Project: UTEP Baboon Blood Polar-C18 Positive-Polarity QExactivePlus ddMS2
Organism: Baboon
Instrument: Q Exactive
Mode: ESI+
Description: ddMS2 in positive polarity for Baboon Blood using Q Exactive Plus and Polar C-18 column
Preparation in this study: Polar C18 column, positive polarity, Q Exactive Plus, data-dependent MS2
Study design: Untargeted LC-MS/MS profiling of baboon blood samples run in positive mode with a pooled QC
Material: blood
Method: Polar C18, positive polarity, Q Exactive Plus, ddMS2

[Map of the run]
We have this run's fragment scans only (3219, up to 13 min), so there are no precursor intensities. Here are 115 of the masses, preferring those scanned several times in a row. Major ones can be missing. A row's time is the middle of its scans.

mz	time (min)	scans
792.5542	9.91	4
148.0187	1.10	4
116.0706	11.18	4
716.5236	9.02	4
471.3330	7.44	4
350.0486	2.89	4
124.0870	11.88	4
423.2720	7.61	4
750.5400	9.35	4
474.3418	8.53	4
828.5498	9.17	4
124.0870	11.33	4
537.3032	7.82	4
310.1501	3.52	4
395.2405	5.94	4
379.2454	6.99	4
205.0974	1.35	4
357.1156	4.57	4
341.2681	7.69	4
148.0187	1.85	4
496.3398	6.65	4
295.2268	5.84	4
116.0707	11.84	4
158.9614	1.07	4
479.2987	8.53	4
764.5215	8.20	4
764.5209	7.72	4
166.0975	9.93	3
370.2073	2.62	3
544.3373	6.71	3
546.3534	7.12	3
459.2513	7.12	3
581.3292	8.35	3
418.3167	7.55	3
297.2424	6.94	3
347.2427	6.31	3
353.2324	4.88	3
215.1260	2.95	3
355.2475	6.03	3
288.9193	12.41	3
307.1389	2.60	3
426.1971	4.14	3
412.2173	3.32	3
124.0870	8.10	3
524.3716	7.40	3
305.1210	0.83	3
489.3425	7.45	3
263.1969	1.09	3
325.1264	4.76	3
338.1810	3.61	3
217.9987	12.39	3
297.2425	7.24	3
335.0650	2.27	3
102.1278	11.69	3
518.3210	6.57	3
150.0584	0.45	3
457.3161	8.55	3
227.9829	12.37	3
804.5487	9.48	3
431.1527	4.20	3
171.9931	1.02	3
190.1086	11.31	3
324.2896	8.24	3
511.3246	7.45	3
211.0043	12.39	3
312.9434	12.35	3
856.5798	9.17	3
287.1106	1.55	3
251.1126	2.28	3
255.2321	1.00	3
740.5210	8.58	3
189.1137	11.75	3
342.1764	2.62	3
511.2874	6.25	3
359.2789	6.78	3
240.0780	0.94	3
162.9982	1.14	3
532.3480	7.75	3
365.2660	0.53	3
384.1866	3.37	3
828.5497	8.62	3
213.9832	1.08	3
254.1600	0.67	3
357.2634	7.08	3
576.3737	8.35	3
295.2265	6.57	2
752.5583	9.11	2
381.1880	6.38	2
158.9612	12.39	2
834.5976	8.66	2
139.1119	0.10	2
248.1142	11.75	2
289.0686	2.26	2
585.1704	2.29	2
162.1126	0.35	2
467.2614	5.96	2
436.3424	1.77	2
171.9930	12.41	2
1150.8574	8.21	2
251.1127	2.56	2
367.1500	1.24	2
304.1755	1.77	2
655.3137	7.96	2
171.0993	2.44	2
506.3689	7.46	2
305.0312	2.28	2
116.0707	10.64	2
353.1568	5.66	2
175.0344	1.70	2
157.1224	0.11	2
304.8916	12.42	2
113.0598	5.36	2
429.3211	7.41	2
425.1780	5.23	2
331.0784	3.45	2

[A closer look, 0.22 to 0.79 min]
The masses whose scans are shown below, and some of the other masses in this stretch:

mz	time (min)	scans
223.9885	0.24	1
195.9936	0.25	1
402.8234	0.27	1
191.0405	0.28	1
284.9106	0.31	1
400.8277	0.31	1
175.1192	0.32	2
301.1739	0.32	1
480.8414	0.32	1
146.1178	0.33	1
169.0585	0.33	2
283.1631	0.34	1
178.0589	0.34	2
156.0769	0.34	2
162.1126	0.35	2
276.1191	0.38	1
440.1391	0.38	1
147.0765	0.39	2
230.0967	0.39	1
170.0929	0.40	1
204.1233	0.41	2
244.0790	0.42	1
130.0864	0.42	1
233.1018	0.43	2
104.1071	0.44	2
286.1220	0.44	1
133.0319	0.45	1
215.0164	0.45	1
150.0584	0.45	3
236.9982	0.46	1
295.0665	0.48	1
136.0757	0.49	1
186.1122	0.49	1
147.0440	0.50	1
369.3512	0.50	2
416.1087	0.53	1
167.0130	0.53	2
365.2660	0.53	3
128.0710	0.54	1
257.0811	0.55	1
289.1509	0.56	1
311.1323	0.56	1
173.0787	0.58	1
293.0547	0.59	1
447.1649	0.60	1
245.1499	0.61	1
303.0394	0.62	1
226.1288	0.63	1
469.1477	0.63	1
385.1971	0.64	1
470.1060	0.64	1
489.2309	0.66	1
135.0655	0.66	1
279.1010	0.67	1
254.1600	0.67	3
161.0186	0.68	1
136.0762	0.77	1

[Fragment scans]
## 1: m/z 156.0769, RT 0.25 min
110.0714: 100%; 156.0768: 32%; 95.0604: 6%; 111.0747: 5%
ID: C6H9N3O2, seen as [M+H]+; assigned to histidine, NC(Cc1c[nH]cn1)C(=O)O. Class: Carboxylic acids and derivatives.
Assigned peaks: 95.0604 C5H7N2+ (CH3NO2 lost); 110.0714 C5H8N3+ histidine immonium; 156.0768 C6H10N3O2+ (precursor)
Ranked candidates for C6H9N3O2 [M+H]+: histidine, NC(Cc1c[nH]cn1)C(=O)O 0.91; not listed 0.09

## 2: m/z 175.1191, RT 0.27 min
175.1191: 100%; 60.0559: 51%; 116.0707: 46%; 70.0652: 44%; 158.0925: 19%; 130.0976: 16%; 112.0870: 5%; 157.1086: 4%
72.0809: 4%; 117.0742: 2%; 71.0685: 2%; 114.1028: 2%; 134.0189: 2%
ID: [M+H]+ of Arginine (C6H14N4O2); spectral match. N=C(N)NCCCC(N)C(=O)O. (Organic acids and derivatives > Carboxylic acids and derivatives).
Assigned peaks: 70.0652 C4H8N+; 72.0809 C4H10N+; 112.0870 C5H10N3+ (CH5NO2 lost); 114.1028 C5H12N3+ (CH3NO2 lost); 116.0707 C5H10NO2+ (piece *CCCC(N)C(=O)O); 130.0976 C5H12N3O+ (CH3NO lost); 157.1086 C6H13N4O+ (H2O lost); 158.0925 C6H12N3O2+ (NH3 lost); 175.1191 C6H15N4O2+ (precursor)

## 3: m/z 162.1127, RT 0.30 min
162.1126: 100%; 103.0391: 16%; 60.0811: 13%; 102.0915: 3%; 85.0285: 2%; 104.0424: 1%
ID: Composition C7H16NO3+; not identified further.
Assigned peaks: 60.0811 C3H10N+; 85.0285 C4H5O2+; 102.0915 C5H12NO+ (C2H4O2 lost); 103.0391 C4H7O3+ (C3H9N lost); 162.1126 C7H16NO3+ (precursor)

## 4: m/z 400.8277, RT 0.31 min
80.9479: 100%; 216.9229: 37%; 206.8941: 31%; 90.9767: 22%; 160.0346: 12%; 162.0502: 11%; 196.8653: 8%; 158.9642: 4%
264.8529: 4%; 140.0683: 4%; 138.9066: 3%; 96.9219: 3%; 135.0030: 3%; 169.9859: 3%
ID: Reads as inorganic or metal-containing ion.

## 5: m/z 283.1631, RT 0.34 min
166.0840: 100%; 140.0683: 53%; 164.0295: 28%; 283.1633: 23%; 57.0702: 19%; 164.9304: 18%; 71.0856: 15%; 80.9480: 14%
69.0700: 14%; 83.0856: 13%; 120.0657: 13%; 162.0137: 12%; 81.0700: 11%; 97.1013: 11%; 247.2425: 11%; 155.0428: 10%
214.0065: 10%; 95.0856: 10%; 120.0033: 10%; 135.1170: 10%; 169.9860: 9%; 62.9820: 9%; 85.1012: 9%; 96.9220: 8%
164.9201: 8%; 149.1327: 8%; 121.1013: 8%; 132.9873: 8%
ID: Small ions: 120.0657 C4H10NO3+, 97.1013 C7H13+, 95.0856 C7H11+, 85.1012 C6H13+, 83.0856 C6H11+, 81.0700 C6H9+, 71.0856 C5H11+, 69.0700 C5H9+, 57.0702 C4H9+.

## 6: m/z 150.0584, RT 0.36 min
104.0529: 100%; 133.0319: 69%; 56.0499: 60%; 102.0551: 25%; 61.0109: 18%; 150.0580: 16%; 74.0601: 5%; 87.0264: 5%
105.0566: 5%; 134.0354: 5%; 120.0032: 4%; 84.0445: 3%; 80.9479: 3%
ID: Level 2: Methionine | C5H11NO2S | [M+H]+ | CSCCC(N)C(=O)O A positional isomer or stereoisomer could give the same spectrum. Belongs to Organic acids and derivatives > Carboxylic acids and derivatives.
Assigned peaks: 56.0499 C3H6N+ (C2H6O2S lost); 61.0109 C2H5S+ (C3H7NO2 lost); 74.0601 C3H8NO+ (C2H4OS lost); 84.0445 C4H6NO+; 87.0264 C4H7S+ (CH5NO2 lost); 102.0551 C4H8NO2+ (CH4S lost); 104.0529 C4H10NS+ (CH2O2 lost); 133.0319 C5H9O2S+ (NH3 lost); 150.0580 C5H12NO2S+ (precursor)

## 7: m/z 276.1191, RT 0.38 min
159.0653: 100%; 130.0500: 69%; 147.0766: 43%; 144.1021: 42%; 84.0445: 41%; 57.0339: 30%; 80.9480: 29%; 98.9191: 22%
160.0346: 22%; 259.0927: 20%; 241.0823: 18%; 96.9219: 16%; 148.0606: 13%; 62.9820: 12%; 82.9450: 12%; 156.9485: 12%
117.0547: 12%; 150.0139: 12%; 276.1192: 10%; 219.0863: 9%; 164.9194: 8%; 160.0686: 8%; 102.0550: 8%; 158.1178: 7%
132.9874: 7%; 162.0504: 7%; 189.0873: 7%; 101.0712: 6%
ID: Composition C10H18N3O6+; not identified further.
Assigned peaks: 57.0339 C3H5O+; 84.0445 C4H6NO+; 101.0712 C4H9N2O+; 102.0550 C4H8NO2+; 117.0547 C5H9O3+; 130.0500 C5H8NO3+; 132.9874 C2HN2O5+; 144.1021 C7H14NO2+; 147.0766 C5H11N2O3+; 148.0606 C5H10NO4+; 158.1178 C8H16NO2+; 159.0653 C7H11O4+; 160.0346 C4H6N3O4+; 162.0504 C4H8N3O4+; 189.0873 C7H13N2O4+ (C3H5NO2 lost); 219.0863 C9H15O6+ (CH3N3 lost); 241.0823 C10H13N2O5+ (H2O + NH3 lost); 259.0927 C10H15N2O6+ (NH3 lost); 276.1192 C10H18N3O6+ (precursor)

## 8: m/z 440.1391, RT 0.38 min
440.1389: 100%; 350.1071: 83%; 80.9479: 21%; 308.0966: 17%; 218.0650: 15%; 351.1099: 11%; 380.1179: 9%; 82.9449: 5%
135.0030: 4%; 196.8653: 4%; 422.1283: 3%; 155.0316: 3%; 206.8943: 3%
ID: Likely formula C15H23N5O9 ([M+Na]+, ion C15H23N5NaO9+). Another ion of the same compound would help confirm this.
Assigned peaks: 135.0030 C2H3N2O5+; 308.0966 C10H15N5NaO5+; 350.1071 C12H17N5NaO6+ (C3H6O3 lost); 380.1179 C13H19N5NaO7+ (C2H4O2 lost); 440.1389 C15H23N5NaO9+ (precursor)

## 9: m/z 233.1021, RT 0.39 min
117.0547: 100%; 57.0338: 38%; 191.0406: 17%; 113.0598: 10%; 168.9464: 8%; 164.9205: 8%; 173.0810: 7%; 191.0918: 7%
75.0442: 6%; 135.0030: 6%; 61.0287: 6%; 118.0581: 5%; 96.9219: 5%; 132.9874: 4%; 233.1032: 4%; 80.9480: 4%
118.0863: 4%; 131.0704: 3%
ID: Composition C10H17O6+; not identified further.
Assigned peaks: 57.0338 C3H5O+; 61.0287 C2H5O2+; 75.0442 C3H7O2+; 113.0598 C6H9O2+; 117.0547 C5H9O3+; 173.0810 C8H13O4+ (C2H4O2 lost); 191.0918 C8H15O5+ (C2H2O lost); 233.1032 C10H17O6+ (precursor)

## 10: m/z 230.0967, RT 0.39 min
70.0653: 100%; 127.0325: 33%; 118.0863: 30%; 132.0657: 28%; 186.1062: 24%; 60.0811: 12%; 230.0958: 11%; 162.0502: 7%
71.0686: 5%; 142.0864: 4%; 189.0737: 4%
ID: Composition C9H16N3O2S+; not identified further. Class: Carboxylic acids and derivatives.
Assigned peaks: 60.0811 C3H10N+; 70.0653 C4H8N+; 118.0863 C5H12NO2+; 127.0325 C5H7N2S+; 142.0864 C7H12NO2+ (C2H4N2S lost); 186.1062 C8H16N3S+ (CO2 lost); 230.0958 C9H16N3O2S+ (precursor)

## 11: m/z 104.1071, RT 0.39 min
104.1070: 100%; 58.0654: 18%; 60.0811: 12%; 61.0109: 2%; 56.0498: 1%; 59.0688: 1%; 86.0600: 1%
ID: C5H14NO, seen as [M]+; assigned to Choline, C[N+](C)(C)CCO. Class: Organonitrogen compounds.
Assigned peaks: 56.0498 C3H6N+; 58.0654 C3H8N+ dimethyliminium; 60.0811 C3H10N+ protonated trimethylamine; 104.1070 C5H14NO+ (precursor)
Ranked candidates for C5H14NO [M]+: Choline, C[N+](C)(C)CCO 0.92; not listed 0.08

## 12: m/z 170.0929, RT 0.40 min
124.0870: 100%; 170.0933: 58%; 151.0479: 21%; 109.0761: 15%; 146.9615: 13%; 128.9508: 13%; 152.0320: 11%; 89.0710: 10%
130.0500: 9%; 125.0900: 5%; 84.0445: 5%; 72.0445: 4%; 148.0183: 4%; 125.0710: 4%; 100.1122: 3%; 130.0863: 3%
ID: Tentatively 1-Methyl-L-histidine, Cn1cnc(CC(N)C(=O)O)c1 (C7H11N3O2, [M+H]+). Class: Carboxylic acids and derivatives.
Assigned peaks: 72.0445 C3H6NO+ (C4H6N2O lost); 84.0445 C4H6NO+ (C3H6N2O lost); 89.0710 C3H9N2O+ (C4H3NO lost); 109.0761 C6H9N2+ (CH3NO2 lost); 124.0870 C6H10N3+ (CH2O2 lost); 125.0710 C6H9N2O+ (CH3NO lost); 170.0933 C7H12N3O2+ (precursor)
Ranked candidates for C7H11N3O2 [M+H]+: 1-Methyl-L-histidine, Cn1cnc(CC(N)C(=O)O)c1 0.62; 2-amino-3-(2-methyl-1H-imidazol-5-yl)propanoic acid, Cc1ncc(CC(N)C(=O)O)[nH]1 0.05; not listed 0.33

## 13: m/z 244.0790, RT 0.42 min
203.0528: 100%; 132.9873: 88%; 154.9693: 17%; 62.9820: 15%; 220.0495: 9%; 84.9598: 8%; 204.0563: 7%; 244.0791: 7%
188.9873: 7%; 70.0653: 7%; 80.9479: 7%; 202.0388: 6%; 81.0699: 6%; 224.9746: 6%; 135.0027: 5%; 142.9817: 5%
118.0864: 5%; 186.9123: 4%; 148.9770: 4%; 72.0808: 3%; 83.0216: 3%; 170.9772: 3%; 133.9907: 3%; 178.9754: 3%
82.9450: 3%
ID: Small ions: 70.0653 C4H8N+.

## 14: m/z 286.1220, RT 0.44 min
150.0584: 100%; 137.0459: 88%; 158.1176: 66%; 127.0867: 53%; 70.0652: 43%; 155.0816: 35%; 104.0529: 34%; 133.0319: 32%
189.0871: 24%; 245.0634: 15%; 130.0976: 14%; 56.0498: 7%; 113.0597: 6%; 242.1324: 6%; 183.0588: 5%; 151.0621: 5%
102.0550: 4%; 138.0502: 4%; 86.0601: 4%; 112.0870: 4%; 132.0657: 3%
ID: Small ions: 158.1176 C8H16NO2+, 155.0816 C7H11N2O2+, 130.0976 C5H12N3O+, 127.0867 C6H11N2O+, 113.0597 C6H9O2+, 70.0652 C4H8N+, 56.0498 C3H6N+.

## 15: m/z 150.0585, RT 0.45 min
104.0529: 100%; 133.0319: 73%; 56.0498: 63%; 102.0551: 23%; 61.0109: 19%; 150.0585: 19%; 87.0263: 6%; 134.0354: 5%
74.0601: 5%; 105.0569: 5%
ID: C5H11NO2S, seen as [M+H]+. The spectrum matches Methionine, CSCCC(N)C(=O)O (MSI level 2). Compound class: Organic acids and derivatives > Carboxylic acids and derivatives.
Assigned peaks: 56.0498 C3H6N+ (C2H6O2S lost); 61.0109 C2H5S+ (C3H7NO2 lost); 74.0601 C3H8NO+ (C2H4OS lost); 87.0263 C4H7S+ (CH5NO2 lost); 102.0551 C4H8NO2+ (CH4S lost); 104.0529 C4H10NS+ (CH2O2 lost); 133.0319 C5H9O2S+ (NH3 lost); 150.0585 C5H12NO2S+ (precursor)

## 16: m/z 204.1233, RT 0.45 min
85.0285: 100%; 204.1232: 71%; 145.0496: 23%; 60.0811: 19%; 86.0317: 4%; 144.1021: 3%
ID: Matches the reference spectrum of Acetylcarnitine. Formula C9H18NO4, ion [M]+, structure CC(=O)OC(CC(=O)O)C[N+](C)(C)C. Belongs to Fatty Acyls.
Assigned peaks: 60.0811 C3H10N+ protonated trimethylamine; 85.0285 C4H5O2+ acylcarnitine marker; 144.1021 C7H14NO2+ (C2H4O2 lost); 145.0496 C6H9O4+ (piece *CC(CC(=O)O)OC(C)=O); 204.1232 C9H18NO4+ (precursor)

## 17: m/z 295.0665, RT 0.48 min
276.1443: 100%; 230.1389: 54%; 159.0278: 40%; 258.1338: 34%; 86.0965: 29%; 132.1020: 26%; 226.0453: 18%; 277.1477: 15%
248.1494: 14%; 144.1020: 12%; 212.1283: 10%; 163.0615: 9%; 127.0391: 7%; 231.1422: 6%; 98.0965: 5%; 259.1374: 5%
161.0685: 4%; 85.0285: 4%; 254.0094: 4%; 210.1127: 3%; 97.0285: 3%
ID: Small ions: 127.0391 C6H7O3+, 86.0965 C5H12N+.

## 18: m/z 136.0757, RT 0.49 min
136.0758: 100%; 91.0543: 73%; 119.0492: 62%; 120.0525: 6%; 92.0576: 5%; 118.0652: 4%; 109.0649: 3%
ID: Composition C8H10NO+; not identified further. May be an in-source fragment.
Assigned peaks: 91.0543 C7H7+ (CH3NO lost); 118.0652 C8H8N+ (H2O lost); 119.0492 C8H7O+ (NH3 lost); 136.0758 C8H10NO+ (precursor)

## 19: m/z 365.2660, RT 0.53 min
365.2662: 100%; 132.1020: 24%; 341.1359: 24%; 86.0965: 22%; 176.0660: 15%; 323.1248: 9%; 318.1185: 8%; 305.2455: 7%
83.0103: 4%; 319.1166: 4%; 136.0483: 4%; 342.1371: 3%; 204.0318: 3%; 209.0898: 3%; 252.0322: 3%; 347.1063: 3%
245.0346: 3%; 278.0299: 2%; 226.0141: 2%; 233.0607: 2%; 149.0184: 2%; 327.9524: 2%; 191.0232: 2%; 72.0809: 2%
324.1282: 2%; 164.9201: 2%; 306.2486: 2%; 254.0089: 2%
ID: Mass differences fit C2H4O2 to 305.2455. Small ions: 132.1020 C6H14NO2+, 86.0965 C5H12N+, 72.0809 C4H10N+.

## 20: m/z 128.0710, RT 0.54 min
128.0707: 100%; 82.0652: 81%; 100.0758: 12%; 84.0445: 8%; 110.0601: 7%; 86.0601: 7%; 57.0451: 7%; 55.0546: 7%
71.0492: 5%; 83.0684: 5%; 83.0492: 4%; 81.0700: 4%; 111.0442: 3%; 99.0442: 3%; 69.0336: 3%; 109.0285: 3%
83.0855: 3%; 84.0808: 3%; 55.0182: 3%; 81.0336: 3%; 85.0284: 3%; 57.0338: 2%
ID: Composition C6H10NO2+; not identified further.
Assigned peaks: 55.0546 C4H7+ (C2H3NO2 lost); 71.0492 C4H7O+ (C2H3NO lost); 82.0652 C5H8N+ (CH2O2 lost); 83.0492 C5H7O+ (CH3NO lost); 84.0445 C4H6NO+ (C2H4O lost); 86.0601 C4H8NO+ (C2H2O lost); 100.0758 C5H10NO+ (CO lost); 110.0601 C6H8NO+ (H2O lost); 111.0442 C6H7O2+ (NH3 lost); 128.0707 C6H10NO2+ (precursor)

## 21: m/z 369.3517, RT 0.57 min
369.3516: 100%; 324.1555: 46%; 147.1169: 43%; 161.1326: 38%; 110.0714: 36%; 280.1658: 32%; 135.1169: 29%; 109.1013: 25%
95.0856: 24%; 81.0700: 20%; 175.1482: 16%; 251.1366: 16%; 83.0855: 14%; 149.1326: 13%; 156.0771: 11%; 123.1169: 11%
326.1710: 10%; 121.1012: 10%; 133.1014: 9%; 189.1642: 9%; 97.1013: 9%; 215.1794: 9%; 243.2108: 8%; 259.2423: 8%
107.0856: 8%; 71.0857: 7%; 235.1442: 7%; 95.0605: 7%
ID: Composition C27H45+; not identified further. Class: Steroids and steroid derivatives.
Assigned peaks: 71.0857 C5H11+; 81.0700 C6H9+; 83.0855 C6H11+; 95.0856 C7H11+; 97.1013 C7H13+; 107.0856 C8H11+; 109.1013 C8H13+; 121.1012 C9H13+; 123.1169 C9H15+; 133.1014 C10H13+; 135.1169 C10H15+; 147.1169 C11H15+; 149.1326 C11H17+; 161.1326 C12H17+; 175.1482 C13H19+; 189.1642 C14H21+; 215.1794 C16H23+; 243.2108 C18H27+; 259.2423 C19H31+; 369.3516 C27H45+ (precursor)
Ranked candidates for C27H46O [M+H-H2O]+: Cholesterol, CC(C)CCCC(C)C1CCC2C3CC=C4CC(O)CCC4(C)C3CCC12C 0.28; 5alpha-cholest-7-en-3beta-ol, CC(C)CCCC(C)C1CCC2C3=CCC4CC(O)CCC4(C)C3CCC21C 0.08; CC(C)CCCC(C)C1CCC2C3C(O)CC4=CCCCC4(C)C3CCC12C 0.04; not listed 0.60

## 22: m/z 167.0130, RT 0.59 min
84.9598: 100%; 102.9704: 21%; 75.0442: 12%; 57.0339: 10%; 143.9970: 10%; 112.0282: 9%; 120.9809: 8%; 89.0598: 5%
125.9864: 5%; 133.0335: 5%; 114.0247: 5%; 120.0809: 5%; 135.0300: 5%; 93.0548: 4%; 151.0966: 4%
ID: Probably not a sample metabolite as such: calcium adduct ion, CaC5H7N2O2+. A better scan would help confirm this.

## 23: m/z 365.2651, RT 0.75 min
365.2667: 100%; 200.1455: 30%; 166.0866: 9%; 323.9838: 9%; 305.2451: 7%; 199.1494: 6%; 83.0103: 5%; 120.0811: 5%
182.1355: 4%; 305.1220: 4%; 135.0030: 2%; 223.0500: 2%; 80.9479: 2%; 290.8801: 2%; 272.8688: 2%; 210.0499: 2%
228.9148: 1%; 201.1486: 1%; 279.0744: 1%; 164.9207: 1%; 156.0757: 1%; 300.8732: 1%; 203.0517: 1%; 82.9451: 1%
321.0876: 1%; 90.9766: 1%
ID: Mass differences fit C2H4O2 to 305.2451. Small ions: 120.0811 C8H10N+.

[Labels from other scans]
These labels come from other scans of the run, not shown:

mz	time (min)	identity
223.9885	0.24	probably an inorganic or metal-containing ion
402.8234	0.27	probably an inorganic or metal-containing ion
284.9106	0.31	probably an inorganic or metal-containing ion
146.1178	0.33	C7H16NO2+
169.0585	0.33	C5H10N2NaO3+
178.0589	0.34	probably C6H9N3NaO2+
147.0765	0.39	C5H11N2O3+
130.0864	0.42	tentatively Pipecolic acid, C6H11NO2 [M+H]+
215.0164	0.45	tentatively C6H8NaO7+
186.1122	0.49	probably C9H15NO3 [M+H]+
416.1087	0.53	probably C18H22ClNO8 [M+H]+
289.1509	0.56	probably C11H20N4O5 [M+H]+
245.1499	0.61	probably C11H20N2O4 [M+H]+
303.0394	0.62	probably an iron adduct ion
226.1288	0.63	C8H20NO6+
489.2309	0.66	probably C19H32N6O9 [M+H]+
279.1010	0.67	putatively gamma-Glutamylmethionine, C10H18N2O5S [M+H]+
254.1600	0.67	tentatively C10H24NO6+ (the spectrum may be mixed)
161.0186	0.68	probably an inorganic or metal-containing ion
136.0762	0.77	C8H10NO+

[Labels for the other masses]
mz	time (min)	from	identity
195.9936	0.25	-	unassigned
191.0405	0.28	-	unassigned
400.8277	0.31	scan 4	probably an inorganic or metal-containing ion
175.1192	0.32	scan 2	putatively Arginine, C6H14N4O2 [M+H]+
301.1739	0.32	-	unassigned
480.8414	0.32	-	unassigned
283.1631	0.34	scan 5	unassigned
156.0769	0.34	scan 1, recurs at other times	histidine, C6H9N3O2 [M+H]+ (perhaps background, or a peak's tail)
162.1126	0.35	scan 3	C7H16NO3+
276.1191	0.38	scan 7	C10H18N3O6+
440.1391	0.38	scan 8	probably C15H23N5O9 [M+Na]+
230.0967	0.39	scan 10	C9H16N3O2S+
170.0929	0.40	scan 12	tentatively 1-Methyl-L-histidine, C7H11N3O2 [M+H]+
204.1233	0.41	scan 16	putatively Acetylcarnitine, C9H18NO4 [M]+
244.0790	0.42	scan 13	unassigned
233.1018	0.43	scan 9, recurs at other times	C10H17O6+ (perhaps background, or a peak's tail)
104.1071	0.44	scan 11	Choline, C5H14NO [M]+
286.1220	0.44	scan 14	unassigned
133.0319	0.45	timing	probably [M+H-NH3]+ of the molecule that gives 150.0584 (putatively Methionine)
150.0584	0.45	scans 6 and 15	putatively Methionine, C5H11NO2S [M+H]+
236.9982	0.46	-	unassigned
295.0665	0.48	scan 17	unassigned
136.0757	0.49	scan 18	C8H10NO+
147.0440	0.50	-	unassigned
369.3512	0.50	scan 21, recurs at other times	C27H45+ (perhaps background, or a peak's tail)
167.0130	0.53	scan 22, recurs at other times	probably a calcium adduct ion (perhaps background, or a peak's tail)
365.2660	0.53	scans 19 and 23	unassigned
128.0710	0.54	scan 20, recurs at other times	C6H10NO2+ (perhaps background, or a peak's tail)
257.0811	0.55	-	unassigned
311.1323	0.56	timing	probably [M+Na]+ of the molecule that gives 289.1509 (C11H20N4O5)
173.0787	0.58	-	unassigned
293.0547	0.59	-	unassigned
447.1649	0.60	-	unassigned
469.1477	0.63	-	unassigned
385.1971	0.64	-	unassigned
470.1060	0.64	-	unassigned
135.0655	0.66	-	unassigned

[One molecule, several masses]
- At 0.45 min, 2 masses probably come from one molecule, putatively Methionine (C5H11NO2S): 150.0584 [M+H]+ and 133.0319 [M+H-NH3]+.
- At 0.56 min, 2 masses probably come from one molecule, C11H20N4O5: 289.1509 [M+H]+ and 311.1323 [M+Na]+.